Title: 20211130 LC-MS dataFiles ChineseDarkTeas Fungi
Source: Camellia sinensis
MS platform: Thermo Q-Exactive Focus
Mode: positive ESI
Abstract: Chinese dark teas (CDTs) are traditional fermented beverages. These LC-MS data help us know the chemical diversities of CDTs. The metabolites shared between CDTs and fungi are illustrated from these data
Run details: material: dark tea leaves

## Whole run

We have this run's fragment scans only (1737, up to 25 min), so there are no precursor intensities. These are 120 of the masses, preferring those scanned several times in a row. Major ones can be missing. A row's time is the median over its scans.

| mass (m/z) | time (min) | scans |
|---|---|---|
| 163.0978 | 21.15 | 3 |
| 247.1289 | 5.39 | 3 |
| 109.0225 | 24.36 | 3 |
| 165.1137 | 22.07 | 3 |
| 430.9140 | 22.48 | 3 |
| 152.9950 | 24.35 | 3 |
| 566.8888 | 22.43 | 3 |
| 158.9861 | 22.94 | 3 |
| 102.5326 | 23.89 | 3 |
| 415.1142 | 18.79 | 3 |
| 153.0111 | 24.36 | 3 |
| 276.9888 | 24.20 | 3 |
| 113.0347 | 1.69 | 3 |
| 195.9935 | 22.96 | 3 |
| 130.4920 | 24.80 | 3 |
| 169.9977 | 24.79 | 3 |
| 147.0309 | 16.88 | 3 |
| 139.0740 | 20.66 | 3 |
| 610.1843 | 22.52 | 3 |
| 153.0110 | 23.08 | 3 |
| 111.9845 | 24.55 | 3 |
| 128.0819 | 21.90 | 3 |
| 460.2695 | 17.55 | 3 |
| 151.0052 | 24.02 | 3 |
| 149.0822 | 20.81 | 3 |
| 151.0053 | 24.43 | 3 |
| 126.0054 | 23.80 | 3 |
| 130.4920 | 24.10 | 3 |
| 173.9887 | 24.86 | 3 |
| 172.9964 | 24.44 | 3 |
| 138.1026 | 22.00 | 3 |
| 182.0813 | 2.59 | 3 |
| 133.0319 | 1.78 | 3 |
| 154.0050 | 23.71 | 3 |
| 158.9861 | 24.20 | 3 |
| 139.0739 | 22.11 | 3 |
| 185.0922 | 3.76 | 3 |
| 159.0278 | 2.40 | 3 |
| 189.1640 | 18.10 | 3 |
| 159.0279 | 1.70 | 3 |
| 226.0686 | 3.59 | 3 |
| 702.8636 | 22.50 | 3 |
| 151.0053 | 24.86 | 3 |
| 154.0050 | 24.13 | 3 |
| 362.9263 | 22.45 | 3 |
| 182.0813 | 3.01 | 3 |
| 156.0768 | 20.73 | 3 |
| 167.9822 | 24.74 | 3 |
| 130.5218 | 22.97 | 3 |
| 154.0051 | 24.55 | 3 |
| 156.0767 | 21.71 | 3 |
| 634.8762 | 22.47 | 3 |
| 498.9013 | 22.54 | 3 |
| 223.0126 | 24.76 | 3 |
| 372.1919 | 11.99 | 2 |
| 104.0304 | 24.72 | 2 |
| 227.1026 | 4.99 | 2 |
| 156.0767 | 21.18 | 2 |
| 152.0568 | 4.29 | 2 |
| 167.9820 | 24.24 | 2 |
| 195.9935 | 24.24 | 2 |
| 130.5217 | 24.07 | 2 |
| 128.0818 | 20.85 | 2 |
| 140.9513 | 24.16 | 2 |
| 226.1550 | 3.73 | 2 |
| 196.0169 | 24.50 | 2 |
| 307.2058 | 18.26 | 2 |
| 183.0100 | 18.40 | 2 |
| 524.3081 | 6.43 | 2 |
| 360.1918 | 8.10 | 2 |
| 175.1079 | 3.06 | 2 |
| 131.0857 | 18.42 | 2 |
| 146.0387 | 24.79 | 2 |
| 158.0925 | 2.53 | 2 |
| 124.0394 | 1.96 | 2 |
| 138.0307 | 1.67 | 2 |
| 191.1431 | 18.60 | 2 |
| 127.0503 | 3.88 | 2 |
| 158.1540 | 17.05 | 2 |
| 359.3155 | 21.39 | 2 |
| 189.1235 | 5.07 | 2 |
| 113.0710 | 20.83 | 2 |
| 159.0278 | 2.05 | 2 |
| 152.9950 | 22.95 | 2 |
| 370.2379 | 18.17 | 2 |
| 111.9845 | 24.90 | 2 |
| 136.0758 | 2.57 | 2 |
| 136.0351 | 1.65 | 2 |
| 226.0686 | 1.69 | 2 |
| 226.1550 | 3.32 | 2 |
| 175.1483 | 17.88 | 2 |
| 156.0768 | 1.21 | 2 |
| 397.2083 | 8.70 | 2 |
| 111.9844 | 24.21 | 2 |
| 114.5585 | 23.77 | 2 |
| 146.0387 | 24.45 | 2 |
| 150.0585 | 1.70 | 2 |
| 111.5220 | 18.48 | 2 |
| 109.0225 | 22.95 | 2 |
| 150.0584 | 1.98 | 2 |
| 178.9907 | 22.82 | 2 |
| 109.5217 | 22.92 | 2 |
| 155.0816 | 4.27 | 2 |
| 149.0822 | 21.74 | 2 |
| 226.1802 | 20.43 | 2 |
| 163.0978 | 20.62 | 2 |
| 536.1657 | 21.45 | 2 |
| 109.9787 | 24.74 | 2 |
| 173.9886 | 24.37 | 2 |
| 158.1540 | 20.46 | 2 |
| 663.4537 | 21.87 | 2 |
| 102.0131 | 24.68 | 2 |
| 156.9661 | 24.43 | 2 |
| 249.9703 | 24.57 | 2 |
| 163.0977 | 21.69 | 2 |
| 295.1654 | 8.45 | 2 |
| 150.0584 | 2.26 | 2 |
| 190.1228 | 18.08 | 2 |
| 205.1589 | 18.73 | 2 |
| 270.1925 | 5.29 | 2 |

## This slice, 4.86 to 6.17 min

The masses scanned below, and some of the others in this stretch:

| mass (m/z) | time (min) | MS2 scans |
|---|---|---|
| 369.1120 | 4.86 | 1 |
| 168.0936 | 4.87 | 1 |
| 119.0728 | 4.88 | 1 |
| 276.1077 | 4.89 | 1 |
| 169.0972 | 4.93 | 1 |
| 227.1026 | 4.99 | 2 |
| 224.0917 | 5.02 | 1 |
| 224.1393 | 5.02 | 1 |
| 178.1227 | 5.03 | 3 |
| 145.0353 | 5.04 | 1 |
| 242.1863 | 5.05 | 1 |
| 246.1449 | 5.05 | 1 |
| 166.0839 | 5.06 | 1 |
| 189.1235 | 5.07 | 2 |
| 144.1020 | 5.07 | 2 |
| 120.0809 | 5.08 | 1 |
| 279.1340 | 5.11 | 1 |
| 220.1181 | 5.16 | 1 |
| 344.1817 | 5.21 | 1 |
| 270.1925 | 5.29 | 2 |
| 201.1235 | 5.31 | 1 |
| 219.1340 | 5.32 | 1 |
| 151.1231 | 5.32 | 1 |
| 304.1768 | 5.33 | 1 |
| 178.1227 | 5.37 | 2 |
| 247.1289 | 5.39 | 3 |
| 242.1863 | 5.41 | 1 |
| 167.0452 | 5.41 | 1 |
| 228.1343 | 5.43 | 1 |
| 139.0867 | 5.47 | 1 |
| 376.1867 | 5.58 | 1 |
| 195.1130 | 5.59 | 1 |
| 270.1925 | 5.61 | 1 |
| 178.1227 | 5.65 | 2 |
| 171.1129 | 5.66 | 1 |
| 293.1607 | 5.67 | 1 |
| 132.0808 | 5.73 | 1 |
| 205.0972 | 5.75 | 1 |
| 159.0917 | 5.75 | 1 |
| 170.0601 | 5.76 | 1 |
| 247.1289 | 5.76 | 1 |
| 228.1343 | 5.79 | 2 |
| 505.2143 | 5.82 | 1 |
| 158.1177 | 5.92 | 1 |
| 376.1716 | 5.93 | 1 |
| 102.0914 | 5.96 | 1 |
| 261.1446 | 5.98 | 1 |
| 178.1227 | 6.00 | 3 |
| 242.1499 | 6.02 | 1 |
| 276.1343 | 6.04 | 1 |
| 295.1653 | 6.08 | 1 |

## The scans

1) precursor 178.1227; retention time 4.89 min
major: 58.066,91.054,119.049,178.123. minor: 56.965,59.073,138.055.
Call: Composition C11H16NO+; not identified further.
Chance of each structure for C11H16NO [M]+:
  0.34 (3-formylphenyl)methyl-trimethylazanium, C[N+](C)(C)Cc1cccc(C=O)c1
  0.27 (2-formylphenyl)methyl-trimethylazanium, C[N+](C)(C)Cc1ccccc1C=O
  0.16 trimethyl(phenacyl)azanium, C[N+](C)(C)CC(=O)c1ccccc1
  0.04 (4-formylphenyl)methyl-trimethylazanium, C[N+](C)(C)Cc1ccc(C=O)cc1
  0.19 something else
Annotated peaks:
  m/z 58.066 C3H8N+
  m/z 91.054 C7H7+ (C4H9NO lost)
  m/z 119.049 C8H7O+ (C3H9N lost)
  m/z 178.123 C11H16NO+ (precursor)

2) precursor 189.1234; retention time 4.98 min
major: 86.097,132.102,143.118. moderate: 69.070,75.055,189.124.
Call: C8H17N2O3+; most likely C8H16N2O3 as [M+H]+. No structure assigned. Class: Carboxylic acids and derivatives.
Chance of each structure for C8H16N2O3 [M+H]+:
  0.16 Gly-Ile, CCC(C)C(NC(=O)CN)C(=O)O
  0.12 Gly-Leu, CC(C)CC(NC(=O)CN)C(=O)O
  0.72 something else
Annotated peaks:
  m/z 69.070 C5H9+
  m/z 75.055 C2H7N2O+
  m/z 86.097 C5H12N+
  m/z 132.102 C6H14NO2+ (C2H3NO lost)
  m/z 143.118 C7H15N2O+ (CH2O2 lost)
  m/z 189.124 C8H17N2O3+ (precursor)

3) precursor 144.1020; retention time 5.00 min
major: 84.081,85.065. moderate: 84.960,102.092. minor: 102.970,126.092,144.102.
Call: Composition C7H14NO2+; not identified further.
Annotated peaks:
  m/z 84.081 C5H10N+ (C2H4O2 lost)
  m/z 85.065 C5H9O+ (C2H5NO lost)
  m/z 102.092 C5H12NO+ (C2H2O lost)
  m/z 126.092 C7H12NO+ (H2O lost)
  m/z 144.102 C7H14NO2+ (precursor)

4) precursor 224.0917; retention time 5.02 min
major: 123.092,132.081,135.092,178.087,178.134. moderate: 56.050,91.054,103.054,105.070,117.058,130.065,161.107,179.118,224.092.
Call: C11H14NO4+; most likely C11H13NO4 as [M+H]+. No structure assigned.
Chance of each structure for C11H13NO4 [M+H]+:
  0.49 2-(carboxymethylamino)-3-phenylpropanoic acid, O=C(O)CNC(Cc1ccccc1)C(=O)O
  0.51 something else
Annotated peaks:
  m/z 56.050 C3H6N+
  m/z 91.054 C7H7+
  m/z 103.054 C8H7+
  m/z 105.070 C8H9+
  m/z 130.065 C9H8N+ (C2H6O4 lost)
  m/z 132.081 C9H10N+ (C2H4O4 lost)
  m/z 178.087 C10H12NO2+ (CH2O2 lost)
  m/z 224.092 C11H14NO4+ (precursor)

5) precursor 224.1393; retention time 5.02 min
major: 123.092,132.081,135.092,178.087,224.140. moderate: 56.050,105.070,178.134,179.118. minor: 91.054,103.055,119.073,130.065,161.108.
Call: C11H18N3O2+; most likely C11H17N3O2 as [M+H]+. No structure assigned.
Annotated peaks:
  m/z 56.050 C3H6N+
  m/z 105.070 C8H9+
  m/z 123.092 C7H11N2+
  m/z 132.081 C9H10N+ (C2H8N2O2 lost)
  m/z 135.092 C8H11N2+ (C3H7NO2 lost)
  m/z 178.087 C10H12NO2+ (CH6N2 lost)
  m/z 178.134 C10H16N3+ (CH2O2 lost)
  m/z 179.118 C10H15N2O+ (CH3NO lost)
  m/z 224.140 C11H18N3O2+ (precursor)

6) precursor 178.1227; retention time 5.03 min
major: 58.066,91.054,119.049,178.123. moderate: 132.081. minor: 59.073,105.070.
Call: Composition C11H16NO+; not identified further.
Chance of each structure for C11H16NO [M]+:
  0.34 (3-formylphenyl)methyl-trimethylazanium, C[N+](C)(C)Cc1cccc(C=O)c1
  0.27 (2-formylphenyl)methyl-trimethylazanium, C[N+](C)(C)Cc1ccccc1C=O
  0.16 trimethyl(phenacyl)azanium, C[N+](C)(C)CC(=O)c1ccccc1
  0.04 (4-formylphenyl)methyl-trimethylazanium, C[N+](C)(C)Cc1ccc(C=O)cc1
  0.19 something else
Annotated peaks:
  m/z 58.066 C3H8N+
  m/z 91.054 C7H7+ (C4H9NO lost)
  m/z 105.070 C8H9+ (C3H7NO lost)
  m/z 119.049 C8H7O+ (C3H9N lost)
  m/z 132.081 C9H10N+ (C2H6O lost)
  m/z 178.123 C11H16NO+ (precursor)

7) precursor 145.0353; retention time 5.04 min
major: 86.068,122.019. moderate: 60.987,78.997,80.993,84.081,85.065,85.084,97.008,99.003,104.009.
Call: No confident formula. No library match.

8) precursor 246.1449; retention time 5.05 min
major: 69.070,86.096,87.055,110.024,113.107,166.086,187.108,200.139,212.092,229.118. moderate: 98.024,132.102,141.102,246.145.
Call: C10H20N3O4+; most likely C10H19N3O4 as [M+H]+. No structure assigned.
Chance of each structure for C10H19N3O4 [M+H]+:
  0.18 Asparaginyl-Isoleucine, CCC(C)C(NC(=O)C(N)CC(N)=O)C(=O)O
  0.04 Asn-Leu, CC(C)CC(NC(=O)C(N)CC(N)=O)C(=O)O
  0.78 something else
Annotated peaks:
  m/z 69.070 C5H9+
  m/z 86.096 C5H12N+
  m/z 87.055 C3H7N2O+
  m/z 98.024 C4H4NO2+
  m/z 110.024 C5H4NO2+
  m/z 113.107 C6H13N2+
  m/z 132.102 C6H14NO2+
  m/z 141.102 C7H13N2O+
  m/z 166.086 C9H12NO2+
  m/z 187.108 C8H15N2O3+ (C2H5NO lost)
  m/z 200.139 C9H18N3O2+ (CH2O2 lost)
  m/z 229.118 C10H17N2O4+ (NH3 lost)
  m/z 246.145 C10H20N3O4+ (precursor)

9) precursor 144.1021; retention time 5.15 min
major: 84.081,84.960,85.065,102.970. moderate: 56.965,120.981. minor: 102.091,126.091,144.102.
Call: Composition C7H14NO2+; not identified further. A better scan would help confirm this. Much of the strong signal is not assigned to this ion.

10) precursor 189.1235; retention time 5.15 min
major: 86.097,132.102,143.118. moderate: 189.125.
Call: C8H17N2O3+; most likely C8H16N2O3 as [M+H]+. No structure assigned.
Chance of each structure for C8H16N2O3 [M+H]+:
  0.16 Gly-Ile, CCC(C)C(NC(=O)CN)C(=O)O
  0.12 Gly-Leu, CC(C)CC(NC(=O)CN)C(=O)O
  0.72 something else
Annotated peaks:
  m/z 86.097 C5H12N+
  m/z 132.102 C6H14NO2+ (C2H3NO lost)
  m/z 143.118 C7H15N2O+ (CH2O2 lost)
  m/z 189.125 C8H17N2O3+ (precursor)

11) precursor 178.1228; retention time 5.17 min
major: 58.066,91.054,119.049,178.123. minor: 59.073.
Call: Composition C11H16NO+; not identified further.
Chance of each structure for C11H16NO [M]+:
  0.34 (3-formylphenyl)methyl-trimethylazanium, C[N+](C)(C)Cc1cccc(C=O)c1
  0.27 (2-formylphenyl)methyl-trimethylazanium, C[N+](C)(C)Cc1ccccc1C=O
  0.16 trimethyl(phenacyl)azanium, C[N+](C)(C)CC(=O)c1ccccc1
  0.04 (4-formylphenyl)methyl-trimethylazanium, C[N+](C)(C)Cc1ccc(C=O)cc1
  0.19 something else
Annotated peaks:
  m/z 58.066 C3H8N+
  m/z 91.054 C7H7+ (C4H9NO lost)
  m/z 119.049 C8H7O+ (C3H9N lost)
  m/z 178.123 C11H16NO+ (precursor)

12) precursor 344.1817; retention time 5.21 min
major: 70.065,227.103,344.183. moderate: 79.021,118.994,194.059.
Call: Candidate ion formulas, none certain: C15H26N3O6+, score 0.60. Top candidate: [M+H]+ of C15H25N3O6. If C15H26N3O6+: peaks explained: 227.103 C10H15N2O4+, 70.065 C4H8N+. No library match.

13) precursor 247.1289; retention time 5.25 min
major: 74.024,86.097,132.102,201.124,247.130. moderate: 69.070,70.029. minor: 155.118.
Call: C10H19N2O5+; most likely C10H18N2O5 as [M+H]+. No structure assigned.
Chance of each structure for C10H18N2O5 [M+H]+:
  0.43 beta-Aspartylleucine, CC(C)CC(NC(=O)CC(N)C(=O)O)C(=O)O
  0.03 Asp-Ile, CCC(C)C(NC(=O)C(N)CC(=O)O)C(=O)O
  0.54 something else
Annotated peaks:
  m/z 69.070 C5H9+
  m/z 70.029 C3H4NO+
  m/z 74.024 C2H4NO2+
  m/z 86.097 C5H12N+
  m/z 132.102 C6H14NO2+
  m/z 201.124 C9H17N2O3+ (CH2O2 lost)
  m/z 247.130 C10H19N2O5+ (precursor)

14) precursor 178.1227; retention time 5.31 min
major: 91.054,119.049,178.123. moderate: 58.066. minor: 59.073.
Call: Composition C11H16NO+; not identified further.
Chance of each structure for C11H16NO [M]+:
  0.34 (3-formylphenyl)methyl-trimethylazanium, C[N+](C)(C)Cc1cccc(C=O)c1
  0.27 (2-formylphenyl)methyl-trimethylazanium, C[N+](C)(C)Cc1ccccc1C=O
  0.16 trimethyl(phenacyl)azanium, C[N+](C)(C)CC(=O)c1ccccc1
  0.04 (4-formylphenyl)methyl-trimethylazanium, C[N+](C)(C)Cc1ccc(C=O)cc1
  0.19 something else
Annotated peaks:
  m/z 58.066 C3H8N+
  m/z 91.054 C7H7+ (C4H9NO lost)
  m/z 119.049 C8H7O+ (C3H9N lost)
  m/z 178.123 C11H16NO+ (precursor)

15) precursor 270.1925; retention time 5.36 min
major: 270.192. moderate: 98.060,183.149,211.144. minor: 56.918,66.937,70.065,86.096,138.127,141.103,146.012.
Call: C12H24N5O2+; most likely C12H23N5O2 as [M+H]+. No structure assigned.
Chance of each structure for C12H23N5O2 [M+H]+:
  0.44 cyclo(L-Leu-Arg), CC(C)CC1NC(=O)C(CCCNC(=N)N)NC1=O
  0.07 CCC(C)C1NC(=O)C(CCCNC(=N)N)NC1=O (in silico)
  0.49 something else
Annotated peaks:
  m/z 70.065 C4H8N+
  m/z 86.096 C5H12N+
  m/z 98.060 C5H8NO+
  m/z 138.127 C9H16N+
  m/z 141.103 C7H13N2O+
  m/z 183.149 C10H19N2O+ (C2H5N3O lost)
  m/z 211.144 C11H19N2O2+ (CH5N3 lost)
  m/z 270.192 C12H24N5O2+ (precursor)

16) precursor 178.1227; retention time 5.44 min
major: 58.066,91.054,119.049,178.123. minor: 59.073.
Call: Composition C11H16NO+; not identified further.
Chance of each structure for C11H16NO [M]+:
  0.34 (3-formylphenyl)methyl-trimethylazanium, C[N+](C)(C)Cc1cccc(C=O)c1
  0.27 (2-formylphenyl)methyl-trimethylazanium, C[N+](C)(C)Cc1ccccc1C=O
  0.16 trimethyl(phenacyl)azanium, C[N+](C)(C)CC(=O)c1ccccc1
  0.04 (4-formylphenyl)methyl-trimethylazanium, C[N+](C)(C)Cc1ccc(C=O)cc1
  0.19 something else
Annotated peaks:
  m/z 58.066 C3H8N+
  m/z 91.054 C7H7+ (C4H9NO lost)
  m/z 119.049 C8H7O+ (C3H9N lost)
  m/z 178.123 C11H16NO+ (precursor)

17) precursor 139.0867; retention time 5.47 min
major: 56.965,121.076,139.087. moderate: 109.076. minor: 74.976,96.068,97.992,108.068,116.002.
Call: Composition C7H11N2O+; not identified further. Much of the strong signal is not assigned to this ion.

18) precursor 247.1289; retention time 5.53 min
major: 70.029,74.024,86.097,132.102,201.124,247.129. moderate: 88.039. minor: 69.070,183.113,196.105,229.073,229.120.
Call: C10H19N2O5+; most likely C10H18N2O5 as [M+H]+. No structure assigned.
Chance of each structure for C10H18N2O5 [M+H]+:
  0.43 beta-Aspartylleucine, CC(C)CC(NC(=O)CC(N)C(=O)O)C(=O)O
  0.03 Asp-Ile, CCC(C)C(NC(=O)C(N)CC(=O)O)C(=O)O
  0.54 something else
Annotated peaks:
  m/z 69.070 C5H9+
  m/z 70.029 C3H4NO+
  m/z 74.024 C2H4NO2+
  m/z 86.097 C5H12N+
  m/z 88.039 C3H6NO2+
  m/z 132.102 C6H14NO2+
  m/z 201.124 C9H17N2O3+ (CH2O2 lost)
  m/z 247.129 C10H19N2O5+ (precursor)

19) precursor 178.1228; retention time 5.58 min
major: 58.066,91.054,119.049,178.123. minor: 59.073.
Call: Composition C11H16NO+; not identified further.
Chance of each structure for C11H16NO [M]+:
  0.34 (3-formylphenyl)methyl-trimethylazanium, C[N+](C)(C)Cc1cccc(C=O)c1
  0.27 (2-formylphenyl)methyl-trimethylazanium, C[N+](C)(C)Cc1ccccc1C=O
  0.16 trimethyl(phenacyl)azanium, C[N+](C)(C)CC(=O)c1ccccc1
  0.04 (4-formylphenyl)methyl-trimethylazanium, C[N+](C)(C)Cc1ccc(C=O)cc1
  0.19 something else
Annotated peaks:
  m/z 58.066 C3H8N+
  m/z 91.054 C7H7+ (C4H9NO lost)
  m/z 119.049 C8H7O+ (C3H9N lost)
  m/z 178.123 C11H16NO+ (precursor)

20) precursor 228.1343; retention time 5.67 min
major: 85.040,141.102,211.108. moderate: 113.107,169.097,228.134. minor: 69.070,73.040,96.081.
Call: C10H18N3O3+; most likely C10H17N3O3 as [M+H]+. No structure assigned. Class: Carboxylic acids and derivatives.
Chance of each structure for C10H17N3O3 [M+H]+:
  0.39 Cordycedipeptide A, CCC(C)C1NC(=O)C(CC(N)=O)NC1=O
  0.20 CC(C)CC1NC(=O)C(CC(N)=O)NC1=O
  0.41 something else
Annotated peaks:
  m/z 69.070 C5H9+
  m/z 85.040 C3H5N2O+
  m/z 96.081 C6H10N+
  m/z 113.107 C6H13N2+
  m/z 141.102 C7H13N2O+ (C3H5NO2 lost)
  m/z 169.097 C8H13N2O2+ (C2H5NO lost)
  m/z 211.108 C10H15N2O3+ (NH3 lost)
  m/z 228.134 C10H18N3O3+ (precursor)

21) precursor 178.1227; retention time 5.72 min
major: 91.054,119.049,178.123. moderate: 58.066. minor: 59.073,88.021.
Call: Composition C11H16NO+; not identified further.
Chance of each structure for C11H16NO [M]+:
  0.34 (3-formylphenyl)methyl-trimethylazanium, C[N+](C)(C)Cc1cccc(C=O)c1
  0.27 (2-formylphenyl)methyl-trimethylazanium, C[N+](C)(C)Cc1ccccc1C=O
  0.16 trimethyl(phenacyl)azanium, C[N+](C)(C)CC(=O)c1ccccc1
  0.04 (4-formylphenyl)methyl-trimethylazanium, C[N+](C)(C)Cc1ccc(C=O)cc1
  0.19 something else
Annotated peaks:
  m/z 58.066 C3H8N+
  m/z 91.054 C7H7+ (C4H9NO lost)
  m/z 119.049 C8H7O+ (C3H9N lost)
  m/z 178.123 C11H16NO+ (precursor)

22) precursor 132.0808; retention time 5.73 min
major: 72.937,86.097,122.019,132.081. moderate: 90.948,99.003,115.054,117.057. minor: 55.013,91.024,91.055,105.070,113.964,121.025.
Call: Composition C9H10N+; not identified further.

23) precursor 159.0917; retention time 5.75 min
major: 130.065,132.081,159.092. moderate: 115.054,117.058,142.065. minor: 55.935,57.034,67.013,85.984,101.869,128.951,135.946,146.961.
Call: C10H11N2+; most likely C10H10N2 as [M+H]+. No structure assigned.
Chance of each structure for C10H10N2 [M+H]+:
  0.15 1,2,3,4-tetrahydropyrrolo[2,3-b]indole, c1ccc2c3c([nH]c2c1)NCC3
  0.85 something else
Annotated peaks:
  m/z 115.054 C9H7+ (CH4N2 lost)
  m/z 117.058 C8H7N+•
  m/z 130.065 C9H8N+ (CH3N lost)
  m/z 132.081 C9H10N+ (HCN lost)
  m/z 142.065 C10H8N+ (NH3 lost)
  m/z 159.092 C10H11N2+ (precursor)

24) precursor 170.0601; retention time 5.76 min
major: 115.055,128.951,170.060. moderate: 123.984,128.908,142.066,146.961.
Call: Tentatively Indoleacrylic acid, O=C(O)C=Cc1c[nH]c2ccccc12 (C11H9NO2, [M+H-H2O]+).

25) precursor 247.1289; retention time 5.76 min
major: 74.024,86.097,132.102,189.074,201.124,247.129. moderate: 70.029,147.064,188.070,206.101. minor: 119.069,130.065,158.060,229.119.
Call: C10H19N2O5+; most likely C10H18N2O5 as [M+H]+. No structure assigned.
Chance of each structure for C10H18N2O5 [M+H]+:
  0.43 beta-Aspartylleucine, CC(C)CC(NC(=O)CC(N)C(=O)O)C(=O)O
  0.03 Asp-Ile, CCC(C)C(NC(=O)C(N)CC(=O)O)C(=O)O
  0.54 something else
Annotated peaks:
  m/z 70.029 C3H4NO+
  m/z 74.024 C2H4NO2+
  m/z 86.097 C5H12N+
  m/z 132.102 C6H14NO2+
  m/z 158.060 C10H8NO+
  m/z 201.124 C9H17N2O3+ (CH2O2 lost)
  m/z 229.119 C10H17N2O4+ (H2O lost)
  m/z 247.129 C10H19N2O5+ (precursor)

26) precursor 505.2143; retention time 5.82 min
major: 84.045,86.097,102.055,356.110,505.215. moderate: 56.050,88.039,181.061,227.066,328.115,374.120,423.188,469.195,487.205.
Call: C20H33N4O11+; most likely C20H32N4O11 as [M+H]+. No structure assigned.
Chance of each structure for C20H32N4O11 [M+H]+:
  0.07 CC(C)CC(NC(=O)C(CCC(=O)O)NC(=O)C(CC(=O)O)NC(=O)C(N)CCC(=O)O)C(=O)O (in silico)
  0.04 CCC(C)C(NC(=O)C(CCC(=O)O)NC(=O)C(CC(=O)O)NC(=O)C(N)CCC(=O)O)C(=O)O (in silico)
  0.89 something else
Annotated peaks:
  m/z 56.050 C3H6N+
  m/z 84.045 C4H6NO+
  m/z 86.097 C5H12N+
  m/z 88.039 C3H6NO2+
  m/z 102.055 C4H8NO2+
  m/z 181.061 C8H9N2O3+
  m/z 227.066 C9H11N2O5+
  m/z 328.115 C13H18N3O7+
  m/z 356.110 C14H18N3O8+
  m/z 374.120 C14H20N3O9+
  m/z 423.188 C19H27N4O7+
  m/z 469.195 C20H29N4O9+ (2 H2O lost)
  m/z 487.205 C20H31N4O10+ (H2O lost)
  m/z 505.215 C20H33N4O11+ (precursor)

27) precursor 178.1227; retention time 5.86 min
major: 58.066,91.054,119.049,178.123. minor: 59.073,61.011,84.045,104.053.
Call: Composition C11H16NO+; not identified further.
Chance of each structure for C11H16NO [M]+:
  0.34 (3-formylphenyl)methyl-trimethylazanium, C[N+](C)(C)Cc1cccc(C=O)c1
  0.27 (2-formylphenyl)methyl-trimethylazanium, C[N+](C)(C)Cc1ccccc1C=O
  0.16 trimethyl(phenacyl)azanium, C[N+](C)(C)CC(=O)c1ccccc1
  0.04 (4-formylphenyl)methyl-trimethylazanium, C[N+](C)(C)Cc1ccc(C=O)cc1
  0.19 something else
Annotated peaks:
  m/z 58.066 C3H8N+
  m/z 91.054 C7H7+ (C4H9NO lost)
  m/z 119.049 C8H7O+ (C3H9N lost)
  m/z 178.123 C11H16NO+ (precursor)

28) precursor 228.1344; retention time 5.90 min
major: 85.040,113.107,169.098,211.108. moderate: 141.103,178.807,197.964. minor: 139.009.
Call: C10H18N3O3+; most likely C10H17N3O3 as [M+H]+. No structure assigned. Class: Carboxylic acids and derivatives.
Chance of each structure for C10H17N3O3 [M+H]+:
  0.39 Cordycedipeptide A, CCC(C)C1NC(=O)C(CC(N)=O)NC1=O
  0.20 CC(C)CC1NC(=O)C(CC(N)=O)NC1=O
  0.41 something else
Annotated peaks:
  m/z 85.040 C3H5N2O+
  m/z 113.107 C6H13N2+
  m/z 141.103 C7H13N2O+ (C3H5NO2 lost)
  m/z 169.098 C8H13N2O2+ (C2H5NO lost)
  m/z 211.108 C10H15N2O3+ (NH3 lost)

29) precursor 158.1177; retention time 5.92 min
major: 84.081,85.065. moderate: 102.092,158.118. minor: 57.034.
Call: Tentatively N-(4-oxopentyl)propanamide, CCC(=O)NCCCC(C)=O (C8H15NO2, [M+H]+).
Chance of each structure for C8H15NO2 [M+H]+:
  0.69 N-(4-oxopentyl)propanamide, CCC(=O)NCCCC(C)=O
  0.31 something else
Annotated peaks:
  m/z 57.034 C3H5O+
  m/z 84.081 C5H10N+ (C3H6O2 lost)
  m/z 85.065 C5H9O+ (C3H7NO lost)
  m/z 102.092 C5H12NO+ (C3H4O lost)
  m/z 158.118 C8H16NO2+ (precursor)

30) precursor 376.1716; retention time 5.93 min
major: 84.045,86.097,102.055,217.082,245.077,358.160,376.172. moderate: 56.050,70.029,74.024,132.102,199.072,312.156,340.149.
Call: C15H26N3O8+; most likely C15H25N3O8 as [M+H]+. No structure assigned.
Chance of each structure for C15H25N3O8 [M+H]+:
  0.09 Asp-Glu-Ile, CCC(C)C(NC(=O)C(CCC(=O)O)NC(=O)C(N)CC(=O)O)C(=O)O
  0.08 Asp-Glu-Leu, CC(C)CC(NC(=O)C(CCC(=O)O)NC(=O)C(N)CC(=O)O)C(=O)O
  0.83 something else
Annotated peaks:
  m/z 56.050 C3H6N+
  m/z 70.029 C3H4NO+
  m/z 74.024 C2H4NO2+
  m/z 84.045 C4H6NO+
  m/z 86.097 C5H12N+
  m/z 102.055 C4H8NO2+
  m/z 132.102 C6H14NO2+
  m/z 199.072 C8H11N2O4+
  m/z 217.082 C8H13N2O5+
  m/z 245.077 C9H13N2O6+
  m/z 312.156 C14H22N3O5+ (CH2O2 + H2O lost)
  m/z 376.172 C15H26N3O8+ (precursor)

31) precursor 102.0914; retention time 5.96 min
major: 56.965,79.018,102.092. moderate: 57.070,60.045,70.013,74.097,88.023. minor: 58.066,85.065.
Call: Composition C5H12NO+; not identified further. May be an in-source fragment. Much of the strong signal is not assigned to this ion.

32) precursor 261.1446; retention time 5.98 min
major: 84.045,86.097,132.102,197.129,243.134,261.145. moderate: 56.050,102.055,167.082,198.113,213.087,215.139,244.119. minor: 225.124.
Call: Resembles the [M+H]+ spectrum of Gamma-Glutamylalanine (CC(NC(=O)CCC(N)C(=O)O)C(=O)O, m/z 219.0975); the precursor differs by +C3H6. Ion C11H21N2O5+, neutral C11H20N2O5. Treat the relationship as a lead only.
Annotated peaks:
  m/z 56.050 C3H6N+
  m/z 84.045 C4H6NO+
  m/z 86.097 C5H12N+
  m/z 102.055 C4H8NO2+
  m/z 132.102 C6H14NO2+
  m/z 198.113 C10H16NO3+ (CH5NO2 lost)
  m/z 215.139 C10H19N2O3+ (CH2O2 lost)
  m/z 243.134 C11H19N2O4+ (H2O lost)
  m/z 244.119 C11H18NO5+ (NH3 lost)
  m/z 261.145 C11H21N2O5+ (precursor)

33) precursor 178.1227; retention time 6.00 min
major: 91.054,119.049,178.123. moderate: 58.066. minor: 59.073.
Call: Composition C11H16NO+; not identified further.
Chance of each structure for C11H16NO [M]+:
  0.34 (3-formylphenyl)methyl-trimethylazanium, C[N+](C)(C)Cc1cccc(C=O)c1
  0.27 (2-formylphenyl)methyl-trimethylazanium, C[N+](C)(C)Cc1ccccc1C=O
  0.16 trimethyl(phenacyl)azanium, C[N+](C)(C)CC(=O)c1ccccc1
  0.04 (4-formylphenyl)methyl-trimethylazanium, C[N+](C)(C)Cc1ccc(C=O)cc1
  0.19 something else
Annotated peaks:
  m/z 58.066 C3H8N+
  m/z 91.054 C7H7+ (C4H9NO lost)
  m/z 119.049 C8H7O+ (C3H9N lost)
  m/z 178.123 C11H16NO+ (precursor)

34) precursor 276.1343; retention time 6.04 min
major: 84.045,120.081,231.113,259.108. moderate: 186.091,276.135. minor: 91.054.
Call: Composition C14H18N3O3+; not identified further. Class: Carboxylic acids and derivatives.
Annotated peaks:
  m/z 84.045 C4H6NO+
  m/z 120.081 C8H10N+
  m/z 186.091 C12H12NO+ (C2H6N2O2 lost)
  m/z 231.113 C13H15N2O2+ (CH3NO lost)
  m/z 259.108 C14H15N2O3+ (NH3 lost)
  m/z 276.135 C14H18N3O3+ (precursor)

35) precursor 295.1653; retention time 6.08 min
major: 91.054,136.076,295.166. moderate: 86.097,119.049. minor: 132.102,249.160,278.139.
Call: [M+H]+ of C15H22N2O4: H-Tyr-Leu-OH, CC(C)CC(NC(=O)C(N)Cc1ccc(O)cc1)C(=O)O, or an isomer much like it.
Chance of each structure for C15H22N2O4 [M+H]+:
  0.20 H-Tyr-Leu-OH, CC(C)CC(NC(=O)C(N)Cc1ccc(O)cc1)C(=O)O
  0.09 H-Tyr-Ile-OH, CCC(C)C(NC(=O)C(N)Cc1ccc(O)cc1)C(=O)O
  0.71 something else
Annotated peaks:
  m/z 86.097 C5H12N+
  m/z 91.054 C7H7+
  m/z 119.049 C8H7O+
  m/z 136.076 C8H10NO+
  m/z 249.160 C14H21N2O2+ (CH2O2 lost)
  m/z 278.139 C15H20NO4+ (NH3 lost)
  m/z 295.166 C15H23N2O4+ (precursor)

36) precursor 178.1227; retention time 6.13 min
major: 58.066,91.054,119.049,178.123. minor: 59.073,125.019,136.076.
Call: Composition C11H16NO+; not identified further.
Chance of each structure for C11H16NO [M]+:
  0.34 (3-formylphenyl)methyl-trimethylazanium, C[N+](C)(C)Cc1cccc(C=O)c1
  0.27 (2-formylphenyl)methyl-trimethylazanium, C[N+](C)(C)Cc1ccccc1C=O
  0.16 trimethyl(phenacyl)azanium, C[N+](C)(C)CC(=O)c1ccccc1
  0.04 (4-formylphenyl)methyl-trimethylazanium, C[N+](C)(C)Cc1ccc(C=O)cc1
  0.19 something else
Annotated peaks:
  m/z 58.066 C3H8N+
  m/z 91.054 C7H7+ (C4H9NO lost)
  m/z 119.049 C8H7O+ (C3H9N lost)
  m/z 136.076 C8H10NO+ (C3H6 lost)
  m/z 178.123 C11H16NO+ (precursor)

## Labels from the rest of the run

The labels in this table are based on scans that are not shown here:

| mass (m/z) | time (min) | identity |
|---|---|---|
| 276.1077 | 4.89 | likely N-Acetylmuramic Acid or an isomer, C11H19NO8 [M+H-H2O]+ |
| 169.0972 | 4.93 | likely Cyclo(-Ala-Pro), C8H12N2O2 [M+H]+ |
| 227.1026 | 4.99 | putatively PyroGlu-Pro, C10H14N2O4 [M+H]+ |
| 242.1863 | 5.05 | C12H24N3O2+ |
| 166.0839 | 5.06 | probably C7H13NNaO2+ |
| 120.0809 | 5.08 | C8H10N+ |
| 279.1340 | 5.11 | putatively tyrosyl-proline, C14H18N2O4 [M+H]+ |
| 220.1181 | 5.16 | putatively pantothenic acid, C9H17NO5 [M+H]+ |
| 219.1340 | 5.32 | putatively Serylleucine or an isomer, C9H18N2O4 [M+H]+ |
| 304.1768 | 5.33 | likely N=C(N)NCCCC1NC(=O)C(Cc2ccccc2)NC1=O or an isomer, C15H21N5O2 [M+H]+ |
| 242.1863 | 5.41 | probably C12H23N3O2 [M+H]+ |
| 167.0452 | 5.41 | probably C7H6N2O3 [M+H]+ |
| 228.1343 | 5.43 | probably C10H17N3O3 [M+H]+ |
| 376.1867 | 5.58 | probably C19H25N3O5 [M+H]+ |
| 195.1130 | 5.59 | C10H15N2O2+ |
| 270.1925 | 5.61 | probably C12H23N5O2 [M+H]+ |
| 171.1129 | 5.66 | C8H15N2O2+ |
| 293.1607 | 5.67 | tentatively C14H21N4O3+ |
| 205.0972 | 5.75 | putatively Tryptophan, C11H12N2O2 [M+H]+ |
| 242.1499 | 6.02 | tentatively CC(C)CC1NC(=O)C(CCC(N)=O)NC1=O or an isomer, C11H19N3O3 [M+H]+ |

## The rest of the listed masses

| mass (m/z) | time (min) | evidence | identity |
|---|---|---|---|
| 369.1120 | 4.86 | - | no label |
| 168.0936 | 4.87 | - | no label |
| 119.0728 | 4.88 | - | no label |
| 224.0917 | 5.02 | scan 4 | probably C11H13NO4 [M+H]+ |
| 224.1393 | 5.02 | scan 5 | probably C11H17N3O2 [M+H]+ |
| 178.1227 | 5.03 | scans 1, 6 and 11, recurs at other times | C11H16NO+ (perhaps background, or a peak's tail) |
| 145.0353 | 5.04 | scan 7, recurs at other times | no label (perhaps background, or a peak's tail) |
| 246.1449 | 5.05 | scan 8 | probably C10H19N3O4 [M+H]+ |
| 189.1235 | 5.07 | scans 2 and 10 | probably C8H16N2O3 [M+H]+ |
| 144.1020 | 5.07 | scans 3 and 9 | C7H14NO2+ |
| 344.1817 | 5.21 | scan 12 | no label |
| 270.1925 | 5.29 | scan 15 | probably C12H23N5O2 [M+H]+ |
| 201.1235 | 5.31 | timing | probably [M+H-H2O]+ of the molecule that gives 219.1340 (putatively Serylleucine or an isomer) |
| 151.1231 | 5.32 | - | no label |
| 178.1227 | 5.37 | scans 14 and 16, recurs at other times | C11H16NO+ (perhaps background, or a peak's tail) |
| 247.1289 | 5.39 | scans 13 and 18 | probably C10H18N2O5 [M+H]+ |
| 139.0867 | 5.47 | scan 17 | probably C7H11N2O+ (the spectrum may be mixed) |
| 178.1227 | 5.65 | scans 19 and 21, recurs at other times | C11H16NO+ (perhaps background, or a peak's tail) |
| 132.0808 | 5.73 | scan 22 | probably C9H10N+ |
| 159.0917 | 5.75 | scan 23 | probably C10H10N2 [M+H]+ |
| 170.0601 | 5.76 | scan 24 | tentatively Indoleacrylic acid, C11H9NO2 [M+H-H2O]+ |
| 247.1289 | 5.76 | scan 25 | probably C10H18N2O5 [M+H]+ |
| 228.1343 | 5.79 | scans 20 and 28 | probably C10H17N3O3 [M+H]+ |
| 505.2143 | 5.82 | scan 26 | probably C20H32N4O11 [M+H]+ |
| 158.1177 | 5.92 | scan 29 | tentatively N-(4-oxopentyl)propanamide, C8H15NO2 [M+H]+ |
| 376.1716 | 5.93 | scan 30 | probably C15H25N3O8 [M+H]+ |
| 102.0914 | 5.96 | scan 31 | probably C5H12NO+ (the spectrum may be mixed) |
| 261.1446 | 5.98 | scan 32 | probably C11H20N2O5 [M+H]+ |
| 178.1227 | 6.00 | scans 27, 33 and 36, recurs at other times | C11H16NO+ (perhaps background, or a peak's tail) |
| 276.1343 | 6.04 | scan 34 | C14H18N3O3+ |
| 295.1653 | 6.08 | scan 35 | H-Tyr-Leu-OH or an isomer, C15H22N2O4 [M+H]+ |

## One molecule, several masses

- At 5.32 min, 2 masses probably come from one molecule, putatively Serylleucine or an isomer (C9H18N2O4): 219.1340 [M+H]+ and 201.1235 [M+H-H2O]+.